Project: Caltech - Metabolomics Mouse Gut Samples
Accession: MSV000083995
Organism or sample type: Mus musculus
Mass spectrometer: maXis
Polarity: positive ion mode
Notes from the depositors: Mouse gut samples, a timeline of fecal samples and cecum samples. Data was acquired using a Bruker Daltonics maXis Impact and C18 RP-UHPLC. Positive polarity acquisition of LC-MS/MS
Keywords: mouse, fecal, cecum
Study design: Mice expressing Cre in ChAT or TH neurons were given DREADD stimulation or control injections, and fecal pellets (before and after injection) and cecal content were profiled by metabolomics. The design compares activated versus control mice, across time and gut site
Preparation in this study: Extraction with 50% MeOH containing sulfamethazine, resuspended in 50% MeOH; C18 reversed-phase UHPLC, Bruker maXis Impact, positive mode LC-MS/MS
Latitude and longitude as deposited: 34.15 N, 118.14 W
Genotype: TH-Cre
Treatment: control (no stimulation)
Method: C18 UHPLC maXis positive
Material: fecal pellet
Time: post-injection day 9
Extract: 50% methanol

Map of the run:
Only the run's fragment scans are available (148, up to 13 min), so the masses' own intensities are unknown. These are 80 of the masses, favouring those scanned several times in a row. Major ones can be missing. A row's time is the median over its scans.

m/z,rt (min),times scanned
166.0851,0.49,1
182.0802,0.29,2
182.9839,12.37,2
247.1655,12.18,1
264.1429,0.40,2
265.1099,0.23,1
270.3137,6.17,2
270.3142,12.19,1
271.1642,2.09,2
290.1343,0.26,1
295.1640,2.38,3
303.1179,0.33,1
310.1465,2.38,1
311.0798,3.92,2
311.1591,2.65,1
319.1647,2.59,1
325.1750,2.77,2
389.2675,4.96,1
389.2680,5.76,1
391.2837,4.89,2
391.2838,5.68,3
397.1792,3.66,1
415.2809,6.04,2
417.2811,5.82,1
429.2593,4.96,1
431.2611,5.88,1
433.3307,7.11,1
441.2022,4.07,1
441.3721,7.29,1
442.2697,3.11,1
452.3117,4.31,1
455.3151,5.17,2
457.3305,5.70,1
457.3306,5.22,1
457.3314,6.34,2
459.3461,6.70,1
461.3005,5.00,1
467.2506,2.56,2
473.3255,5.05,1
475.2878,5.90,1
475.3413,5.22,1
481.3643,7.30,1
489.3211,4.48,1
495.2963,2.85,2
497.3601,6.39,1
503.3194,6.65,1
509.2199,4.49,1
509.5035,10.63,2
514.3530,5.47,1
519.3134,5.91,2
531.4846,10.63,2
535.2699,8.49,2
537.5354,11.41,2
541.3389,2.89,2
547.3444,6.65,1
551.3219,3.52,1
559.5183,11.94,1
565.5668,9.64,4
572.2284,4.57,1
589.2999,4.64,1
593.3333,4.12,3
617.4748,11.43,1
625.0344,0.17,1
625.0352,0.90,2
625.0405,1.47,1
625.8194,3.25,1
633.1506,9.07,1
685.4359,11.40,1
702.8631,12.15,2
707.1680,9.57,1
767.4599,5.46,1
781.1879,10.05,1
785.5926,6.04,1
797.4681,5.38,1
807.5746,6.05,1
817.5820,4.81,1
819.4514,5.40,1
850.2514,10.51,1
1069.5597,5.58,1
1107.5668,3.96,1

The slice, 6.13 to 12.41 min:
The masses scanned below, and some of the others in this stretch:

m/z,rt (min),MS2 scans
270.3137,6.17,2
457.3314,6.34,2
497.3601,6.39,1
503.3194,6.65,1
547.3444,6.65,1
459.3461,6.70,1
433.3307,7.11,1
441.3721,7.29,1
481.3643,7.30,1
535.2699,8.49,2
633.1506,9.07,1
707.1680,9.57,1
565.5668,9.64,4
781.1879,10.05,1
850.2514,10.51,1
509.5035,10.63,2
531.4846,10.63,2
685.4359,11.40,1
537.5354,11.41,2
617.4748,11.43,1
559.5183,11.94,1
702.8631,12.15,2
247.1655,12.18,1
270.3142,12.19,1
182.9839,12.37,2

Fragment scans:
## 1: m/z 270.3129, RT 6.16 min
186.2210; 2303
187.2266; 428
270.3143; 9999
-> Composition C18H40N+; not identified further. Estimated probability 1.00. Class: Organonitrogen compounds.
Peak formulas, by exact mass: 270.3143 C18H40N+ (precursor); 186.2210 C12H28N+

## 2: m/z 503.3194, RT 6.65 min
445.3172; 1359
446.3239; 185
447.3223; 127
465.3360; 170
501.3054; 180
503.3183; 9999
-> Ion formula probably C24H48NaO9+. A better scan would help confirm this.

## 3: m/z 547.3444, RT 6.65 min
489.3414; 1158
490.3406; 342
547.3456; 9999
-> C26H52NaO10+; most likely C26H52O10 as [M+Na]+. No structure assigned. Estimated probability 0.90.
Peak formulas, by exact mass: 547.3456 C26H52NaO10+ (precursor); 489.3414 C26H49O8+
Chance of each structure for C26H52O10 [M+Na]+: CCCCCCCCCCOCCOCCOCCOCCOCCOCCOCCOCC(=O)O: 46%; not listed: 54%

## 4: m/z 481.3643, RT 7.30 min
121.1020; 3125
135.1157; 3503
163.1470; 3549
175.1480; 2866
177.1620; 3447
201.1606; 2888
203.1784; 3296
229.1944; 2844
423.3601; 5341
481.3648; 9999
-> C30H50NaO3+; most likely C30H50O3 as [M+Na]+. No structure assigned. Estimated probability 0.86.
Peak formulas, by exact mass: 481.3648 C30H50NaO3+ (precursor); 423.3601 C30H47O+; 229.1944 C17H25+; 203.1784 C15H23+; 177.1620 C13H21+; 175.1480 C13H19+; 163.1470 C12H19+; 135.1157 C10H15+

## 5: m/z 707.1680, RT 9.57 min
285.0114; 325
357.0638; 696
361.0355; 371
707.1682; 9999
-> Reads as siloxane background ion. A better scan would help confirm this. Estimated probability 0.93.

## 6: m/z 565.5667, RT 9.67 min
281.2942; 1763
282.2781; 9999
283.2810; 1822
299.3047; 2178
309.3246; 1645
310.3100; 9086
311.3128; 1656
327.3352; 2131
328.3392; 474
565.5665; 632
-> [M+H]+ of C36H72N2O2; probably N-[2-(hexadecanoylamino)ethyl]octadecanamide, CCCCCCCCCCCCCCCCCC(=O)NCCNC(=O)CCCCCCCCCCCCCCC or a near isomer. Estimated probability 0.73. Class: Fatty Acyls.
Peak formulas, by exact mass: 565.5665 C36H73N2O2+ (precursor); 327.3352 C20H43N2O+; 310.3100 C20H40NO+; 309.3246 C20H41N2+; 299.3047 C18H39N2O+; 282.2781 C18H36NO+; 281.2942 C18H37N2+

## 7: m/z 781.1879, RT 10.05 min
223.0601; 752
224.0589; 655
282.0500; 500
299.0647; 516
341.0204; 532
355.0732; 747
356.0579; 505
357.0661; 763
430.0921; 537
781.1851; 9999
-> Reads as siloxane background ion. A better scan would help confirm this. Estimated probability 0.93.

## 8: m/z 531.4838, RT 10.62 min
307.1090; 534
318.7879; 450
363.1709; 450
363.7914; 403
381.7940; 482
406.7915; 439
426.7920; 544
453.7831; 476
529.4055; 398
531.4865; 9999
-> Composition C32H64N2NaO2+; not identified further. This ion alone may not settle the call.

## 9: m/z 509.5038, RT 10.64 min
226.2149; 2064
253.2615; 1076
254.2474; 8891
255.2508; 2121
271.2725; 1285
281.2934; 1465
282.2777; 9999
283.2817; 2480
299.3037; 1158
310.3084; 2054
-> [M+H]+ of C32H64N2O2; a weak lead is N-[2-(tetradecanoylamino)ethyl]hexadecanamide, CCCCCCCCCCCCCCCC(=O)NCCNC(=O)CCCCCCCCCCCCC or something close to it. Estimated probability 0.50. Class: Fatty Acyls.
Peak formulas, by exact mass: 310.3084 C20H40NO+; 299.3037 C18H39N2O+; 282.2777 C18H36NO+; 281.2934 C18H37N2+; 271.2725 C16H35N2O+; 254.2474 C16H32NO+; 253.2615 C16H33N2+; 226.2149 C14H28NO+

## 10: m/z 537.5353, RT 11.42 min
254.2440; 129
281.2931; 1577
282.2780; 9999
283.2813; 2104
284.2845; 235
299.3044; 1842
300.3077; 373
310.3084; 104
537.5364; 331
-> [M+H]+ of C34H68N2O2; a weak lead is N-[2-(hexadecanoylamino)ethyl]hexadecanamide, CCCCCCCCCCCCCCCC(=O)NCCNC(=O)CCCCCCCCCCCCCCC or something close to it. Estimated probability 0.68.
Peak formulas, by exact mass: 537.5364 C34H69N2O2+ (precursor); 299.3044 C18H39N2O+; 282.2780 C18H36NO+; 281.2931 C18H37N2+

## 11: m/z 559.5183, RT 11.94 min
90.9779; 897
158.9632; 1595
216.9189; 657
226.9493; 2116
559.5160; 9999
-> Reads as inorganic or metal-containing ion. Estimated probability 0.80.

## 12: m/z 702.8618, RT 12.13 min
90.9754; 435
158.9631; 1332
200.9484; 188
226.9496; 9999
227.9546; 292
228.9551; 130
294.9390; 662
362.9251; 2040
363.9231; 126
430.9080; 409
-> Reads as salt cluster ion. A better scan would help confirm this. Estimated probability 0.75.

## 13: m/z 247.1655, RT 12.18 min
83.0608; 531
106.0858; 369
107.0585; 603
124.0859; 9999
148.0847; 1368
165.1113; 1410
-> Ion formula probably C12H19N6+. Estimated probability 0.74.
Peak formulas, by exact mass: 165.1113 C8H13N4+; 148.0847 C8H10N3+; 124.0859 C6H10N3+; 107.0585 C6H7N2+; 83.0608 C4H7N2+

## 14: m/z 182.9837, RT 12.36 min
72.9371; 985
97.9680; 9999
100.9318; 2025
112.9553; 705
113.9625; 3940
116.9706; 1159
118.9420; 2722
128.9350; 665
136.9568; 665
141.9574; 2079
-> Reads as inorganic or metal-containing ion. Estimated probability 0.80.

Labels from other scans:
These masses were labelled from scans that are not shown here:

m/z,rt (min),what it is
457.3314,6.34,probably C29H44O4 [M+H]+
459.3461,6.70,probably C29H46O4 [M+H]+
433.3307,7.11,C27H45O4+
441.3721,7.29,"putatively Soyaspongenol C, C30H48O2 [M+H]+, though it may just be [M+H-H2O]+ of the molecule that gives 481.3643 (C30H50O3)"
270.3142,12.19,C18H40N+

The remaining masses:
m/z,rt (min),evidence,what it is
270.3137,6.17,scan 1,C18H40N+
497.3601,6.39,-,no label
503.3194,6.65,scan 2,tentatively C24H48NaO9+
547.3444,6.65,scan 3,probably C26H52O10 [M+Na]+
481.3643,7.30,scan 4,probably C30H50O3 [M+Na]+
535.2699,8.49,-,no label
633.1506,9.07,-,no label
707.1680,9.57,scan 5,probably a siloxane background ion
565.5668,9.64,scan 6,"likely N-[2-(hexadecanoylamino)ethyl]octadecanamide or an isomer, C36H72N2O2 [M+H]+, usually a lab contaminant"
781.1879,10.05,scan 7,probably a siloxane background ion
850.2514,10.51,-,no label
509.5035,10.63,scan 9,"tentatively N-[2-(tetradecanoylamino)ethyl]hexadecanamide or an isomer, C32H64N2O2 [M+H]+, usually a lab contaminant"
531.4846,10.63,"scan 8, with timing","probably [M+Na]+ of the molecule that gives 509.5035 (C32H64N2O2), usually a lab contaminant"
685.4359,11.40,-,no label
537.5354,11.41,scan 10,"tentatively N-[2-(hexadecanoylamino)ethyl]hexadecanamide or an isomer, C34H68N2O2 [M+H]+, usually a lab contaminant"
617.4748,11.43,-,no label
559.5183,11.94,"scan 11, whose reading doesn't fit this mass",no label
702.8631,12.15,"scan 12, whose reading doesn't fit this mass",no label
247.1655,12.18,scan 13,tentatively C12H19N6+
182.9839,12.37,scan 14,probably an inorganic or metal-containing ion

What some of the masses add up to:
- At 10.63 min, 2 masses probably come from one molecule, tentatively N-[2-(tetradecanoylamino)ethyl]hexadecanamide or an isomer (C32H64N2O2), usually a lab contaminant: 509.5035 [M+H]+ and 531.4846 [M+Na]+.